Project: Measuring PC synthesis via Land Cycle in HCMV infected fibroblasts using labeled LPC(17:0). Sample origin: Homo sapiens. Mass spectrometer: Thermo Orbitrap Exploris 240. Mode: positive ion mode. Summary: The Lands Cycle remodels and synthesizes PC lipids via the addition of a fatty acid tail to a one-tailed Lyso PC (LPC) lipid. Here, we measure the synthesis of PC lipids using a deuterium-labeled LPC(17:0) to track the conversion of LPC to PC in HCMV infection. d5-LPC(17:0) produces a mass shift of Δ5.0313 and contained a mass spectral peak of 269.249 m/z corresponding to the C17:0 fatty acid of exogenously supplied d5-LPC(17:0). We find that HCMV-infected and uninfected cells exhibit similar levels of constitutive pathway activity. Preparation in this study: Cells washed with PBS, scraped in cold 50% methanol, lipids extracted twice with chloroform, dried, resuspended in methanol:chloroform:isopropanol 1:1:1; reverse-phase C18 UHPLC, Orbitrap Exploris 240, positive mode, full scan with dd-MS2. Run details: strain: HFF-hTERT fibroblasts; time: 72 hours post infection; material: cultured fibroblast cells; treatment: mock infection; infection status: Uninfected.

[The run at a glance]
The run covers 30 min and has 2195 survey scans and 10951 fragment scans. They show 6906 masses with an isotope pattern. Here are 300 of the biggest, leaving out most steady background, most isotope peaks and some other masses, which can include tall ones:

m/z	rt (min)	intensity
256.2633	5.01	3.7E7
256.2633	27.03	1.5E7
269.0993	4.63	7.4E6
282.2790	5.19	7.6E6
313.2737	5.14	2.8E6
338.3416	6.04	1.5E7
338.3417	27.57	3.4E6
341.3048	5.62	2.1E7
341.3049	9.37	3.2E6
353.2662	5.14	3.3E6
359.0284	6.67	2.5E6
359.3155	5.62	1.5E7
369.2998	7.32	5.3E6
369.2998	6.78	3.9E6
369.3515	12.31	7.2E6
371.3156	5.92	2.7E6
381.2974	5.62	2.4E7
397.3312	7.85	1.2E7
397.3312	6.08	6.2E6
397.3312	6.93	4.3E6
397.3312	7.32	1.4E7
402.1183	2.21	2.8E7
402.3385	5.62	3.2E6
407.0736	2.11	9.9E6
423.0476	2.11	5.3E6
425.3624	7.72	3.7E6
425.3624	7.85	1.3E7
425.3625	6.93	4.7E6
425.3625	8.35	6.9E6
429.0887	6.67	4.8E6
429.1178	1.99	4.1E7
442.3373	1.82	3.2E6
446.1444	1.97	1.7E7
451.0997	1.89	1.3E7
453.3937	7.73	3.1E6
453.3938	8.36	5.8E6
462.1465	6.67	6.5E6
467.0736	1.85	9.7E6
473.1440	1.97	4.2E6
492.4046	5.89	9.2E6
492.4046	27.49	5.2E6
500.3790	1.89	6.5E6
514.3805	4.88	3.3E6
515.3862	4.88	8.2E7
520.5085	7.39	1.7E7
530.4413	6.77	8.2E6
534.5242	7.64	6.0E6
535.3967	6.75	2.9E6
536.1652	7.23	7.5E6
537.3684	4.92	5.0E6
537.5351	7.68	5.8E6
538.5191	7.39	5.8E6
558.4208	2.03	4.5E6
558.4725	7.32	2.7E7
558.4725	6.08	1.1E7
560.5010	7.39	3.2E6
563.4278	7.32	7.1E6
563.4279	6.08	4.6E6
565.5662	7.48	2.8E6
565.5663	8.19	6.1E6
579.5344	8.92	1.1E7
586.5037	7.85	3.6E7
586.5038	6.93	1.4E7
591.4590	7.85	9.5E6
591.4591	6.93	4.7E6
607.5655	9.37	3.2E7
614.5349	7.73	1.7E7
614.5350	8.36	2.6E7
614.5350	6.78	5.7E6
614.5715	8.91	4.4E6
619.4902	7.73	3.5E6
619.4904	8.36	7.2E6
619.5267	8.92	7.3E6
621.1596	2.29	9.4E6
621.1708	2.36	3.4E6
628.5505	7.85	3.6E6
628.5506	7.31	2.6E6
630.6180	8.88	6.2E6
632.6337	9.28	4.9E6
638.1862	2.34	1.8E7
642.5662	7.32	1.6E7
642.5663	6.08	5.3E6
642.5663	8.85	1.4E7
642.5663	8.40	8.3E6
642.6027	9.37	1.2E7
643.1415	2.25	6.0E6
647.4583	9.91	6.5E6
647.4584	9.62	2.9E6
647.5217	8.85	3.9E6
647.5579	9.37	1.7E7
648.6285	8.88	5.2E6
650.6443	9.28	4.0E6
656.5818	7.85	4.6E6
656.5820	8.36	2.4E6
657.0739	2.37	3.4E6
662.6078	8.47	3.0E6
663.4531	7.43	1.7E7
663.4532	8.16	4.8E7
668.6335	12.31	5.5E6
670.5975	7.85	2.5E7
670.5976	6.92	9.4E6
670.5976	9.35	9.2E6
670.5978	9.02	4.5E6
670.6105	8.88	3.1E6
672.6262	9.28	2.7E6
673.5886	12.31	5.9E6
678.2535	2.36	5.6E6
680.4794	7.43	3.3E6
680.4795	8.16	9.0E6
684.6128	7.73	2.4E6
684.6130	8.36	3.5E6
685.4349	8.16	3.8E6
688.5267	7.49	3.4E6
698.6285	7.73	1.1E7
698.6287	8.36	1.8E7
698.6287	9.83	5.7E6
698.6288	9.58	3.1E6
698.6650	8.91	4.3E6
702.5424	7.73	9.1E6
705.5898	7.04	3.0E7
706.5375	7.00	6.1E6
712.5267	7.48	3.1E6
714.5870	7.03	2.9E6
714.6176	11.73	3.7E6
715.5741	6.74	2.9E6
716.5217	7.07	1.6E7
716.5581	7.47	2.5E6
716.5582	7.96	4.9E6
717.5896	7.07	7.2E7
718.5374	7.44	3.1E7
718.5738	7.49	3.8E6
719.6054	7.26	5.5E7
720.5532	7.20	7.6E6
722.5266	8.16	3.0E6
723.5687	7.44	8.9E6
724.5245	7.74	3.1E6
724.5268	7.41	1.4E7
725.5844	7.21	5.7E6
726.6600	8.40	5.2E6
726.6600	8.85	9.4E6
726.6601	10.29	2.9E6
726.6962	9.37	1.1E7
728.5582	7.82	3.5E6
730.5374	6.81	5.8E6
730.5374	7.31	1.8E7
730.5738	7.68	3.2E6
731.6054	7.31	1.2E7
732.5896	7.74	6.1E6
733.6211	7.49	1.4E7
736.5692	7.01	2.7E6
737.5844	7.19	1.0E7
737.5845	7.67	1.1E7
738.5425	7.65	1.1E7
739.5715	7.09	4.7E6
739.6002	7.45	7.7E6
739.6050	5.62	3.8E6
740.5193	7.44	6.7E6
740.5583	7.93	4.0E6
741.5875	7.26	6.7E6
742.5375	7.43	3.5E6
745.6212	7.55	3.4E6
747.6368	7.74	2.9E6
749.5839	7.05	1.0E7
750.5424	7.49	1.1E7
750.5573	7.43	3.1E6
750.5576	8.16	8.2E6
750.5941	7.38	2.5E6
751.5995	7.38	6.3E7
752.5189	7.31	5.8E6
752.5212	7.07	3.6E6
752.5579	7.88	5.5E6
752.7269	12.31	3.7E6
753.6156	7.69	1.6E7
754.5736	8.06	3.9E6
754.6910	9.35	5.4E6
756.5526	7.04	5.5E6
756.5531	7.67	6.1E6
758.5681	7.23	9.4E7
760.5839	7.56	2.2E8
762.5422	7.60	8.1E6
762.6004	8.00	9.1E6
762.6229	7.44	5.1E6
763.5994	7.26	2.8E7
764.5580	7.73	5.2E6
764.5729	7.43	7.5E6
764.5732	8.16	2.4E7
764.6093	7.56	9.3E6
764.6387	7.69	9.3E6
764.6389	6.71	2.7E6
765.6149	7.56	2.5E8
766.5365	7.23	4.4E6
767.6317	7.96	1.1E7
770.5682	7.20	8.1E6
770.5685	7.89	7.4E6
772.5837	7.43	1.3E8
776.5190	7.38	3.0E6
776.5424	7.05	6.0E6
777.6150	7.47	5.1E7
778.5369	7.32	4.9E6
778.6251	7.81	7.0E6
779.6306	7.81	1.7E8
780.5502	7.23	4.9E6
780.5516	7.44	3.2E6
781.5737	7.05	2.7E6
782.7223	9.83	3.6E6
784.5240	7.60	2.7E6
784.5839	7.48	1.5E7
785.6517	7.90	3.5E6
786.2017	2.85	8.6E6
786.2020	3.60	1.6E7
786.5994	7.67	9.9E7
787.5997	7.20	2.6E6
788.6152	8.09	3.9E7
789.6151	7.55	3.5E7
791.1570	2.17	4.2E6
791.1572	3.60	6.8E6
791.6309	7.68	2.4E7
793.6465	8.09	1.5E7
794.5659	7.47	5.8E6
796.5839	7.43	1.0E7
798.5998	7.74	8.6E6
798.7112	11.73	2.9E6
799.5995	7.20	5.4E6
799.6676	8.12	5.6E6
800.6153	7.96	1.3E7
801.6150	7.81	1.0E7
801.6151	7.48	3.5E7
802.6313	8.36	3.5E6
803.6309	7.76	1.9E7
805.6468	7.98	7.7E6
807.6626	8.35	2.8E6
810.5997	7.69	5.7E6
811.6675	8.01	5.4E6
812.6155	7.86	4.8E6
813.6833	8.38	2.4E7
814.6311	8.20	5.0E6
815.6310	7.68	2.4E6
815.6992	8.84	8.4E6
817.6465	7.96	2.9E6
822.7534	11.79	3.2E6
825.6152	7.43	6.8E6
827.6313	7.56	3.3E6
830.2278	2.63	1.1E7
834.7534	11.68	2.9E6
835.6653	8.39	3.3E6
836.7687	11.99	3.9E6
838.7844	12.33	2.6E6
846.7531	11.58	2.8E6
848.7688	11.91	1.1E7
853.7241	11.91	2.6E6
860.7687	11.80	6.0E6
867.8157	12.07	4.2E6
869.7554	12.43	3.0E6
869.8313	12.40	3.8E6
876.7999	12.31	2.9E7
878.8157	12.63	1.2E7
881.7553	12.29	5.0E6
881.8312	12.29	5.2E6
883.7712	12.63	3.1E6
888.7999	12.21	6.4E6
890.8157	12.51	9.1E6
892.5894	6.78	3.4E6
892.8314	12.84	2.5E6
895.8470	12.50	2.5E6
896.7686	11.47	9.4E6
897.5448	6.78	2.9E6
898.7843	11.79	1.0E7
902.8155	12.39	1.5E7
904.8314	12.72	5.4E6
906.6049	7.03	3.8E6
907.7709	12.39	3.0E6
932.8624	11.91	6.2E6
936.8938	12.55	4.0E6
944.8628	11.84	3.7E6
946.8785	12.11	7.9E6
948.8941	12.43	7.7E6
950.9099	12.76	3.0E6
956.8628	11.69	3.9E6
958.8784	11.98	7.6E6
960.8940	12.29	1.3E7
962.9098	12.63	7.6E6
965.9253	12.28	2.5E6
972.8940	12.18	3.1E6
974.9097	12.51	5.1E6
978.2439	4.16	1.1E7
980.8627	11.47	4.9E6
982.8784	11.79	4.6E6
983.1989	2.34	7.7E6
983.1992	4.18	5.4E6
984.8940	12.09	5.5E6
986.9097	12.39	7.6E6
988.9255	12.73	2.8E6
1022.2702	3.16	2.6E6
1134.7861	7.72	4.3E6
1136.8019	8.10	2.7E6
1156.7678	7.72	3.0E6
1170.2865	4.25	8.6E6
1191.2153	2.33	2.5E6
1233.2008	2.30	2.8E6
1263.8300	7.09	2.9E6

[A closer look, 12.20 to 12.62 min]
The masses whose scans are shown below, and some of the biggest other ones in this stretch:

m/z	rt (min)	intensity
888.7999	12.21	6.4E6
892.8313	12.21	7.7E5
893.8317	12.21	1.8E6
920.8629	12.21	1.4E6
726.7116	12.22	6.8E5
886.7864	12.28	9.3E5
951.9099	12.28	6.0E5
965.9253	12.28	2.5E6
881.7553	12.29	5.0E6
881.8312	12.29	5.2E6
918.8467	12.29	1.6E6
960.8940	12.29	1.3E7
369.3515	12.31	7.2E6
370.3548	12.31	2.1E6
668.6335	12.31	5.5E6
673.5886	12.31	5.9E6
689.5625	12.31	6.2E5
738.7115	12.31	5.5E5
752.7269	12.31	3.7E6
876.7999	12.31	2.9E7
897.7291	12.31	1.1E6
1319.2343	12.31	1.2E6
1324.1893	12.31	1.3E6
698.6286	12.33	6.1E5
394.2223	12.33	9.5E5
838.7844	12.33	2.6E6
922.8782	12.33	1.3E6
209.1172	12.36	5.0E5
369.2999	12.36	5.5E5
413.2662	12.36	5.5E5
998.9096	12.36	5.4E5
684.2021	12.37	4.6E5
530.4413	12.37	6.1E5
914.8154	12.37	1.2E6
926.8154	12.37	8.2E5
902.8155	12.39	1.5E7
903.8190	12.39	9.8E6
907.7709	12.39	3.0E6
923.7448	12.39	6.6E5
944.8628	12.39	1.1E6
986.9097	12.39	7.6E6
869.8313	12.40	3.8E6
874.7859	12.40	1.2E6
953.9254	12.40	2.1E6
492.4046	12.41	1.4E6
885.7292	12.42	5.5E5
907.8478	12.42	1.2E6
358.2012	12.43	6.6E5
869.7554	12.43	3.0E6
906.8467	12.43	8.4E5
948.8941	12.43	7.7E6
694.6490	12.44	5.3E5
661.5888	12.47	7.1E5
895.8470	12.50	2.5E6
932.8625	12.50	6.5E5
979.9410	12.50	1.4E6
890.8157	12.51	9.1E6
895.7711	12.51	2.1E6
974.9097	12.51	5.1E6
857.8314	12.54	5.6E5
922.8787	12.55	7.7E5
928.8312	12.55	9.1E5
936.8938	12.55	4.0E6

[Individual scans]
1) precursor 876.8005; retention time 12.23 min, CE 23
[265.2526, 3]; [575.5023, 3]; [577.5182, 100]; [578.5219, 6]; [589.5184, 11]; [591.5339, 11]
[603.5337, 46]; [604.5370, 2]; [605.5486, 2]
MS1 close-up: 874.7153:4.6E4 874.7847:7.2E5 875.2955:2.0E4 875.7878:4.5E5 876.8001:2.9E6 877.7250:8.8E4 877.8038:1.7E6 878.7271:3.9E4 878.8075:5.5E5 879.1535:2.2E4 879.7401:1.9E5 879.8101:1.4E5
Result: Level 3: TG 52:2 | C55H102O6 | [M+NH4]+.
Assigned peaks: 603.5337: C39H71O4+; 591.5339: C38H71O4+; 589.5184: C38H69O4+; 577.5182: C37H69O4+

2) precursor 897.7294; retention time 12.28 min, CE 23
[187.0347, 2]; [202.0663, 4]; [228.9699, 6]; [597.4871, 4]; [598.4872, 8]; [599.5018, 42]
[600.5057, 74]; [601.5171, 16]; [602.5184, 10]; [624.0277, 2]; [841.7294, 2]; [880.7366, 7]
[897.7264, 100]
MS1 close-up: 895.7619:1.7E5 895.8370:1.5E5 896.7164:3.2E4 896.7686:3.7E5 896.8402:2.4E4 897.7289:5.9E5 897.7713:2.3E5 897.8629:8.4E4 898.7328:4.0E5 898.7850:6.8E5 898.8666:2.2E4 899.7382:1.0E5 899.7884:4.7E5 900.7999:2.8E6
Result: Elutes with scan 1, and together they fit one molecule, C55H102O6, as [M+NH4]+ there and [M+K]+ here. That would make the ion C55H102KO6+.

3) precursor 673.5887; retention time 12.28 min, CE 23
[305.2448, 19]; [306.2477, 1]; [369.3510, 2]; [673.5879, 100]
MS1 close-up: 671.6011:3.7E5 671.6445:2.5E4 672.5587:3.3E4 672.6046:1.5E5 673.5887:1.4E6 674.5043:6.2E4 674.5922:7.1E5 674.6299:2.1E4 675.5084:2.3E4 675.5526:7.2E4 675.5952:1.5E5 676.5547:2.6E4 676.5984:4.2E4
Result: Likely formula C45H78O2 ([M+Na]+, ion C45H78NaO2+). (p = 0.80). Likely class: Steroids and steroid derivatives.
Assigned peaks: 673.5879: C45H78NaO2+ (precursor); 369.3510: C27H45+; 305.2448: C18H34NaO2+

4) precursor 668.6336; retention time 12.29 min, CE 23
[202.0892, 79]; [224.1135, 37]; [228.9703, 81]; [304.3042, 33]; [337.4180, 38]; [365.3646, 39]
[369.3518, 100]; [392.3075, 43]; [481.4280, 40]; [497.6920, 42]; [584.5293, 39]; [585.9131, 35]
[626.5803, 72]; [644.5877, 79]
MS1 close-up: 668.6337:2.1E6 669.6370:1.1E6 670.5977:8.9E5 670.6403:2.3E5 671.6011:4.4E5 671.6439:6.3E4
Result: Comes out with scan 3, and together they fit one molecule, C45H78O2, as [M+Na]+ there and [M+NH4]+ here. That would make the ion C45H82NO2+.

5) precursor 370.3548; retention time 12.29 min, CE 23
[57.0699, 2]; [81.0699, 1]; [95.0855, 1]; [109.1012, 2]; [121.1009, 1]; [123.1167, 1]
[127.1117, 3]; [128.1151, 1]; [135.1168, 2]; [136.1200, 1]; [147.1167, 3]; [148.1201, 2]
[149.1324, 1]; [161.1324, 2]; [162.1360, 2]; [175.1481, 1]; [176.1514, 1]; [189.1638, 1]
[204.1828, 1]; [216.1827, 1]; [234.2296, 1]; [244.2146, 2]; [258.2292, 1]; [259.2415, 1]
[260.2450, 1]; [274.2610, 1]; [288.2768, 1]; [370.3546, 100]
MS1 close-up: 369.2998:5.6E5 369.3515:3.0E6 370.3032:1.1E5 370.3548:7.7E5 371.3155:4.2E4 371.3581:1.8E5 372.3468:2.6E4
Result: Ion formula C27H45+; adduct and structure open. The selected precursor is its M+1 isotope peak. (p = 0.95)

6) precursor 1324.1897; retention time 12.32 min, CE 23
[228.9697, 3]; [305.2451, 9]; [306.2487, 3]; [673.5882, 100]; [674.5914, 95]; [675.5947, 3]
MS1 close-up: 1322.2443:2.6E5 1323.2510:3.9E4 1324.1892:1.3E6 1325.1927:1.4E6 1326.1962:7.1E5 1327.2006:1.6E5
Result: Appears at about the same time as scan 3, and together they fit one molecule, C45H78O2, as [M+Na]+ there and [2M+Na]+ here. So this ion is probably C90H156NaO4+.

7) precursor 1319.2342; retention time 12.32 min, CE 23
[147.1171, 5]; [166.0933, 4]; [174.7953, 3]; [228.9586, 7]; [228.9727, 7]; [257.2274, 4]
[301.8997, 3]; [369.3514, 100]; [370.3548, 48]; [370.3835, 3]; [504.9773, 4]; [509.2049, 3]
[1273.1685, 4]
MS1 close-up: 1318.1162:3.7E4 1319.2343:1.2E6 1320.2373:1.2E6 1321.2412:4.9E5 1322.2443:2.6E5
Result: [2M+NH4]+ of CE 18:1, C45H78O2. This ion alone may not settle the call. (p = 0.93).
Assigned peaks: 369.3514: C27H45+; 147.1171: C11H15+

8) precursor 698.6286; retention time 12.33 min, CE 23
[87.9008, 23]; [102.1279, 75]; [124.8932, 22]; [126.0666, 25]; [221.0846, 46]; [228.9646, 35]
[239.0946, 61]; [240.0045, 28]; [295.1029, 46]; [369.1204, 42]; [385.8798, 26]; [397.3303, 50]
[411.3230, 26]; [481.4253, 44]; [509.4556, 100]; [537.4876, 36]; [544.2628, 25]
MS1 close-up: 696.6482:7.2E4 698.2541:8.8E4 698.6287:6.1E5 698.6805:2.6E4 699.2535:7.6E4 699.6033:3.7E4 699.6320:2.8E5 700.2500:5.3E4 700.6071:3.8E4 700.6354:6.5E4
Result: Ion formula C42H84NO6+; adduct and structure open.

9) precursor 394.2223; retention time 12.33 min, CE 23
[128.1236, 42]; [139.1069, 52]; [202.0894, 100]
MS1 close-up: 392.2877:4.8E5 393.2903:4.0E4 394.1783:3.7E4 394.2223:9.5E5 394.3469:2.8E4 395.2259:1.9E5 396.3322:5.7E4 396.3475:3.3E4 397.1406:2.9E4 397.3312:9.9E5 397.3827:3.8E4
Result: Best ion formula, uncertain: C21H32NO6+. A better scan would help confirm this.

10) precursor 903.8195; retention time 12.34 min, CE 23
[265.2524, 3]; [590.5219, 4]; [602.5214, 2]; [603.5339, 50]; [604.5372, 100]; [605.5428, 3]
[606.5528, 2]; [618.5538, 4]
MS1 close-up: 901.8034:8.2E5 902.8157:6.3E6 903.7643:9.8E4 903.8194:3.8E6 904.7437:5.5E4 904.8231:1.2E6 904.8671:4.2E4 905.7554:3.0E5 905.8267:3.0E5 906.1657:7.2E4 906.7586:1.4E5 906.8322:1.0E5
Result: Ion formula C57H108NO6+; adduct and structure open. The selected precursor is its M+1 isotope peak.

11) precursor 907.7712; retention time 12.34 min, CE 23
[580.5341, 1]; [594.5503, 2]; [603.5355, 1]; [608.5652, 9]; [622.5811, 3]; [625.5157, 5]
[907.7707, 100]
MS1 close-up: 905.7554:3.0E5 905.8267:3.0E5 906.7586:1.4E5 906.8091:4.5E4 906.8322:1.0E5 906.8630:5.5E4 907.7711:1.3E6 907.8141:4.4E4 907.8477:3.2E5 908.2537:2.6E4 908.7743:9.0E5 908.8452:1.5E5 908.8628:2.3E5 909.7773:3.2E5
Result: Ion formula C57H104NaO6+; adduct and structure open.

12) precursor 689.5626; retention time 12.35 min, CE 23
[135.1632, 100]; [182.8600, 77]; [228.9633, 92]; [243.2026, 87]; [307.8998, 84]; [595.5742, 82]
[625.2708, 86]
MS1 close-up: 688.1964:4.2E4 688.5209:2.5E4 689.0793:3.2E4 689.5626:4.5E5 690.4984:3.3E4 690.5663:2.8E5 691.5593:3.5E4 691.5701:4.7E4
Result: Elutes with scan 3, and the two masses fit one molecule, C45H78O2, as [M+Na]+ there and [M+K]+ here. So this ion is probably C45H78KO2+.

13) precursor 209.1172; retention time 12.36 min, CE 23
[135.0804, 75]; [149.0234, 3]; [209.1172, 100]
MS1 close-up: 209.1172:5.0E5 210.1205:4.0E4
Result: Likely formula C12H16O3 ([M+H]+, ion C12H17O3+). (p = 0.84).
Assigned peaks: 209.1172: C12H17O3+ (precursor); 135.0804: C9H11O+ (loss of C3H6O2)

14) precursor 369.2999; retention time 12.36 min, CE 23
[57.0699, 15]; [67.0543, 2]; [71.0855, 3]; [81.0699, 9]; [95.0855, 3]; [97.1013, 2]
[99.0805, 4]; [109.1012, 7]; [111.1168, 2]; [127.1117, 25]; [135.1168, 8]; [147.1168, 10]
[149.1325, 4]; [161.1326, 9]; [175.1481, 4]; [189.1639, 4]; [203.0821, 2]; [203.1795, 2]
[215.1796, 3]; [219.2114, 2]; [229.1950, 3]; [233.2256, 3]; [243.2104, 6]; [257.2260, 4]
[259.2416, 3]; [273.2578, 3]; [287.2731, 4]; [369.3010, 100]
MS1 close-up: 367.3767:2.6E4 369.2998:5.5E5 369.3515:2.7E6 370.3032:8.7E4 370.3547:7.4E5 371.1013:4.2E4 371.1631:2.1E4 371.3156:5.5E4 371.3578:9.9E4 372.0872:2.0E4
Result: Best ion formula, uncertain: C22H41O4+. (p = 0.58) The spectrum may be mixed.
Possible structures for C22H40O4 [M+H]+ (probability): 11% CCCCCC=CCC=CCCCCCCCC(=O)OCC(CO)CO; 89% other
Assigned peaks: 369.3010: C22H41O4+ (precursor); 287.2731: C21H35+; 273.2578: C20H33+; 259.2416: C19H31+; 257.2260: C19H29+; 233.2256: C17H29+; 219.2114: C16H27+; 189.1639: C14H21+; 175.1481: C13H19+; 161.1326: C12H17+; 149.1325: C11H17+; 147.1168: C11H15+; 135.1168: C10H15+; 127.1117: C8H15O+; 111.1168: C8H15+; 109.1012: C8H13+; 99.0805: C6H11O+; 97.1013: C7H13+; 95.0855: C7H11+; 81.0699: C6H9+; 71.0855: C5H11+; 67.0543: C5H7+; 57.0699: C4H9+

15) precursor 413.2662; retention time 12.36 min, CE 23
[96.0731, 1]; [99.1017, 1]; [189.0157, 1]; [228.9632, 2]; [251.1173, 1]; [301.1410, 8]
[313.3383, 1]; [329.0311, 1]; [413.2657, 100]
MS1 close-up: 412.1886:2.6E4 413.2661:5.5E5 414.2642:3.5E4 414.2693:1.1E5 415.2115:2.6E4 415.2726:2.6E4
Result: [M+Na]+ of C24H38O4; a weak lead is Dioctyl Phthalate, CCCCCCCCOC(=O)c1ccccc1C(=O)OCCCCCCCC or something close to it. (p = 0.61). Likely class: Benzene and substituted derivatives.
Assigned peaks: 413.2657: C24H38NaO4+ (precursor); 301.1410: C16H22NaO4+; 189.0157: C8H6NaO4+

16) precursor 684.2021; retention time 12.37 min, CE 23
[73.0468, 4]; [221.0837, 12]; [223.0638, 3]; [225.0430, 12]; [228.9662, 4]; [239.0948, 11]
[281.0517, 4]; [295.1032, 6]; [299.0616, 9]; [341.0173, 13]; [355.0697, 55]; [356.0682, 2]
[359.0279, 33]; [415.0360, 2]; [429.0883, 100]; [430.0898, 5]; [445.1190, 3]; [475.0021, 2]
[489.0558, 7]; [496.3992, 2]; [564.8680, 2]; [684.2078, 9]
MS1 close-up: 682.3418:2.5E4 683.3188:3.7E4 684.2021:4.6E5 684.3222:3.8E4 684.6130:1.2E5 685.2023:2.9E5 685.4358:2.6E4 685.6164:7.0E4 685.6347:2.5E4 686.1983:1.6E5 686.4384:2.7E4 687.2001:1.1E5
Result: Likely siloxane background ion. (p = 0.95)

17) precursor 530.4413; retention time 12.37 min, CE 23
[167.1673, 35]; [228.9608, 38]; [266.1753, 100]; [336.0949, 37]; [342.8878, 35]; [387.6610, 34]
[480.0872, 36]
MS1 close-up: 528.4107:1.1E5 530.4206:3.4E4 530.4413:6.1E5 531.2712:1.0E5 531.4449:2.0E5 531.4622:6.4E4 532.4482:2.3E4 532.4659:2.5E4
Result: Best ion formula, uncertain: C30H60NO6+. A better scan would help confirm this. Much of the strong signal is not assigned to this ion.

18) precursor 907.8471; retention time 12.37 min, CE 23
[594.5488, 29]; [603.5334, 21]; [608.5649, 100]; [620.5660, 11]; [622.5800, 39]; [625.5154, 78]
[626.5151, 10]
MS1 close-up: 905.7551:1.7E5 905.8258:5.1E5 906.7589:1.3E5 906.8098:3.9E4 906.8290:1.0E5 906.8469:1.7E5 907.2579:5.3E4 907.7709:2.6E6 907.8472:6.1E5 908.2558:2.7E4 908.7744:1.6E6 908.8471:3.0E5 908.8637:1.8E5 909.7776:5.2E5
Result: Best ion formula, uncertain: C57H112NO6+. The selected precursor is its M+1 isotope peak. The spectrum may be mixed.

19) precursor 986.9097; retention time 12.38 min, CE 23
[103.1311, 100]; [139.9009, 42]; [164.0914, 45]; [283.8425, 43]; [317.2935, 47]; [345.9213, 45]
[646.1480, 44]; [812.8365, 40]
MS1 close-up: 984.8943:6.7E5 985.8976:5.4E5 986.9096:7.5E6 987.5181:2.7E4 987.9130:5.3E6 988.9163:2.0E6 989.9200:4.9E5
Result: Best ion formula, uncertain: C63H120NO6+. Much of the strong signal is not assigned to this ion.

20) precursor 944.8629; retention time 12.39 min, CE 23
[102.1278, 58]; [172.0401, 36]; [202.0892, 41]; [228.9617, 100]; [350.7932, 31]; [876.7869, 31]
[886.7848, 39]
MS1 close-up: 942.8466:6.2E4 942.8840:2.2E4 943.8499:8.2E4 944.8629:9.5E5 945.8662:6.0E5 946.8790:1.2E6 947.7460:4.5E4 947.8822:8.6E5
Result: Best ion formula, uncertain: C60H114NO6+.

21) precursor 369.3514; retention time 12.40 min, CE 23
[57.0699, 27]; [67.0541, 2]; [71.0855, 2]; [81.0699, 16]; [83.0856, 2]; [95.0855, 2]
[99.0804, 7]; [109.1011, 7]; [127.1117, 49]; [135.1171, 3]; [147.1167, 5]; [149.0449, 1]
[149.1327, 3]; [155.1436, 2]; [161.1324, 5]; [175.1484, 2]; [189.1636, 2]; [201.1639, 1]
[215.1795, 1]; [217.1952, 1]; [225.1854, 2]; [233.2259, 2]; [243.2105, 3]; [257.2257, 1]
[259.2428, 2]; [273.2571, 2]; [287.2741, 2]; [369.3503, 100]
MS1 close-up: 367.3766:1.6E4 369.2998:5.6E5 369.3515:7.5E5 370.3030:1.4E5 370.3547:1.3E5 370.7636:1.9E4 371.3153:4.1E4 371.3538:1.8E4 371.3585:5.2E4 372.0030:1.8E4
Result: Comes out with scan 3, which has this ion among its fragments, so it may be a piece formed before the scan. Without that clue: Ion formula C27H45+; adduct and structure open. A better scan would help confirm this.

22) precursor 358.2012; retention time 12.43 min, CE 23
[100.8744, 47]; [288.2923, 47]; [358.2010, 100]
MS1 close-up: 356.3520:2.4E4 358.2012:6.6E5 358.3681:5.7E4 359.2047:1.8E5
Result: Best ion formula, uncertain: C21H28NO4+. A better scan would help confirm this.

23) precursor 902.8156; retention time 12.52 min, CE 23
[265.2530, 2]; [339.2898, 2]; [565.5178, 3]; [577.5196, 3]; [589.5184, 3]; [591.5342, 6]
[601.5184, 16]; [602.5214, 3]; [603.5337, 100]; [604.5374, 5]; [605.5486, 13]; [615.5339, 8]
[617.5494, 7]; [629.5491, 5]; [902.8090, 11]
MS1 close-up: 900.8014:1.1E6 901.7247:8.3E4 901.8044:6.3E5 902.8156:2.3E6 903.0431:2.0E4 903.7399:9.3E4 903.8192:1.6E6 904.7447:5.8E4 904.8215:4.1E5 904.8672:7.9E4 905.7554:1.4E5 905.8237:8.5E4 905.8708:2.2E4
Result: Elutes with scan 11, and the two masses fit one molecule, C57H104O6, as [M+Na]+ there and [M+NH4]+ here. [M+NH4]+ of TG 54:3, C57H104O6 (rule-based lipid annotation).
Assigned peaks: 902.8090: C57H108NO6+ (precursor); 629.5491: C41H73O4+; 617.5494: C40H73O4+; 615.5339: C40H71O4+; 605.5486: C39H73O4+; 603.5337: C39H71O4+; 601.5184: C39H69O4+; 591.5342: C38H71O4+

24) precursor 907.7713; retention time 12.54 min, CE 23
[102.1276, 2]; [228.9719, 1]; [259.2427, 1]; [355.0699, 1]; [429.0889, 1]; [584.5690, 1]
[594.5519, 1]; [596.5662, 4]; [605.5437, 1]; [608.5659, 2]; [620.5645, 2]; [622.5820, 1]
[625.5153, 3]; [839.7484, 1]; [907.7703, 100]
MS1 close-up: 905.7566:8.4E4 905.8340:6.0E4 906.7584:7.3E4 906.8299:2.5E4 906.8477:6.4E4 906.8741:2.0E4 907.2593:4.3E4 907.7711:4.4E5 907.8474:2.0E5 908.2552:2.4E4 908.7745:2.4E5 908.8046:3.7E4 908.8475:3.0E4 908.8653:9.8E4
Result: Appears at about the same time as scan 23, and the two masses fit one molecule, C57H104O6, as [M+NH4]+ there and [M+Na]+ here. That would make the ion C57H104NaO6+.

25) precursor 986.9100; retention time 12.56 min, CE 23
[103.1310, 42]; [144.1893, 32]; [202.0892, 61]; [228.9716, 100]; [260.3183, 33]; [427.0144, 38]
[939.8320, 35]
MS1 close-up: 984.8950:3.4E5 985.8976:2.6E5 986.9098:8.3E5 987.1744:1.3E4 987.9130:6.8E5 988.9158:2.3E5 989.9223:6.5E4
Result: Best ion formula, uncertain: C63H120NO6+. Much of the strong signal is not assigned to this ion.

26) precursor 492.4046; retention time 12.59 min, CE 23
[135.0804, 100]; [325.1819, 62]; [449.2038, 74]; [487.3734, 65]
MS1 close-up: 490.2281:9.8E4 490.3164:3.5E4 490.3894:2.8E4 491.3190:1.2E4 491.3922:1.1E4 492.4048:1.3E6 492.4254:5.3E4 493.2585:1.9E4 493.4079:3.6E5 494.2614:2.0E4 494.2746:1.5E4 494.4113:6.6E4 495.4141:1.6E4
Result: Best ion formula, uncertain: C30H54NO4+. Much of the strong signal is not assigned to this ion.

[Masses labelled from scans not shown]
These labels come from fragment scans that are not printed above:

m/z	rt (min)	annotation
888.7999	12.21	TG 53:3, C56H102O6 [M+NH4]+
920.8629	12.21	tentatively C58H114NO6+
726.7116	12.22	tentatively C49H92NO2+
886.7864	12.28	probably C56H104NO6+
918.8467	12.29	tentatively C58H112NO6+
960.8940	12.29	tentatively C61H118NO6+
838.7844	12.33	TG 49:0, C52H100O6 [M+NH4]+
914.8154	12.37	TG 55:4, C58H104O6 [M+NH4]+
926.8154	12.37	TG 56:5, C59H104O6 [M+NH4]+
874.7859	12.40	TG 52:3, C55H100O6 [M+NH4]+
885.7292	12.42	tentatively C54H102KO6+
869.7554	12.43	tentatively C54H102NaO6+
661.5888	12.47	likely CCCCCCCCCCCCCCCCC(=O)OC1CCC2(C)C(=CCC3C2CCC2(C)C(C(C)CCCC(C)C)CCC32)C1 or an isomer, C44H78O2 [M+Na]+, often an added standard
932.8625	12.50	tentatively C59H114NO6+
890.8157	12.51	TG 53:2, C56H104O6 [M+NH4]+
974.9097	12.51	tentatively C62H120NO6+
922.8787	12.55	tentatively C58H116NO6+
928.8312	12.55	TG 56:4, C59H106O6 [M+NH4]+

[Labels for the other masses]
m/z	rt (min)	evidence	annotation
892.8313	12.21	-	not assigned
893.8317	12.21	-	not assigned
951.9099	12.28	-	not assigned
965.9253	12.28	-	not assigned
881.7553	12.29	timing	probably [M+Na]+ of the molecule that gives 876.7999 (TG 52:2)
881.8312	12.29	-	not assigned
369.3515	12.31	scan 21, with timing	C27H45+, probably an in-source fragment of the molecule that gives 673.5886 (C45H78O2)
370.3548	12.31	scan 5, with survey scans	probably an isotope peak of 369.3515
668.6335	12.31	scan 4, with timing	probably [M+NH4]+ of the molecule that gives 1319.2343 (likely CE 18:1)
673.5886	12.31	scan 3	probably C45H78O2 [M+Na]+
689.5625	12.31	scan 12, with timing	probably [M+K]+ of the molecule that gives 673.5886 (C45H78O2)
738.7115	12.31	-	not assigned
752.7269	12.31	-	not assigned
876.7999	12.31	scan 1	TG 52:2, C55H102O6 [M+NH4]+
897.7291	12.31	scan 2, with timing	probably [M+K]+ of the molecule that gives 876.7999 (TG 52:2)
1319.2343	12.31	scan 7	likely CE 18:1, C45H78O2 [2M+NH4]+
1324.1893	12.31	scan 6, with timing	probably [2M+Na]+ of the molecule that gives 1319.2343 (likely CE 18:1)
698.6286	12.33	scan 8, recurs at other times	probably C42H84NO6+ (perhaps background, or a peak's tail)
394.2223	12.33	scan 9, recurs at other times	tentatively C21H32NO6+ (perhaps background, or a peak's tail)
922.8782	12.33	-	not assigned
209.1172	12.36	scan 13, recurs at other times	probably C12H16O3 [M+H]+ (perhaps background, or a peak's tail)
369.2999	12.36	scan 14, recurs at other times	tentatively C22H41O4+ (the spectrum may be mixed) (perhaps background, or a peak's tail)
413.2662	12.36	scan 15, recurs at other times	tentatively Dioctyl Phthalate or an isomer, C24H38O4 [M+Na]+, usually a lab contaminant (perhaps background, or a peak's tail)
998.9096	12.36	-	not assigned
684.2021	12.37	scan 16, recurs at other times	probably a siloxane background ion (perhaps background, or a peak's tail)
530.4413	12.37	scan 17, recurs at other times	tentatively C30H60NO6+ (the spectrum may be mixed) (perhaps background, or a peak's tail)
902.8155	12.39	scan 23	TG 54:3, C57H104O6 [M+NH4]+
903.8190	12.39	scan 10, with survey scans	probably an isotope peak of 902.8155
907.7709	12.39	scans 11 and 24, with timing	probably [M+Na]+ of the molecule that gives 902.8155 (TG 54:3)
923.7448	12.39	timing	probably [M+K]+ of the molecule that gives 902.8155 (TG 54:3)
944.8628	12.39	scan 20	tentatively C60H114NO6+
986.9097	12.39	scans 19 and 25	tentatively C63H120NO6+ (the spectrum may be mixed)
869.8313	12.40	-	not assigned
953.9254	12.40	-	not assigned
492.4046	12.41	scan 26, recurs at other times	tentatively C30H54NO4+ (the spectrum may be mixed) (perhaps background, or a peak's tail)
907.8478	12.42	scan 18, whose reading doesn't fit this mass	not assigned
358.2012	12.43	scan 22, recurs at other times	tentatively C21H28NO4+ (perhaps background, or a peak's tail)
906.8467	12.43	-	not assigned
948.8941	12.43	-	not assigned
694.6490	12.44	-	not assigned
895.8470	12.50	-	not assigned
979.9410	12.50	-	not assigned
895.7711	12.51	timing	probably [M+Na]+ of the molecule that gives 890.8157 (TG 53:2)
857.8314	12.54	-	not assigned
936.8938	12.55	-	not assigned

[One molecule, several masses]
- At 12.31 min, 3 masses probably come from one molecule, TG 52:2 (C55H102O6): 876.7999 [M+NH4]+, 881.7553 [M+Na]+ and 897.7291 [M+K]+.
- At 12.31 min, 3 masses probably come from one molecule, likely CE 18:1 (C45H78O2): 1319.2343 [2M+NH4]+, 668.6335 [M+NH4]+ and 1324.1893 [2M+Na]+.
- At 12.31 min, 3 masses probably come from one molecule, C45H78O2: 673.5886 [M+Na]+, 689.5625 [M+K]+ and 369.3515 fragment.
- At 12.39 min, 3 masses probably come from one molecule, TG 54:3 (C57H104O6): 902.8155 [M+NH4]+, 907.7709 [M+Na]+ and 923.7448 [M+K]+.
- At 12.51 min, 2 masses probably come from one molecule, TG 53:2 (C56H104O6): 890.8157 [M+NH4]+ and 895.7711 [M+Na]+.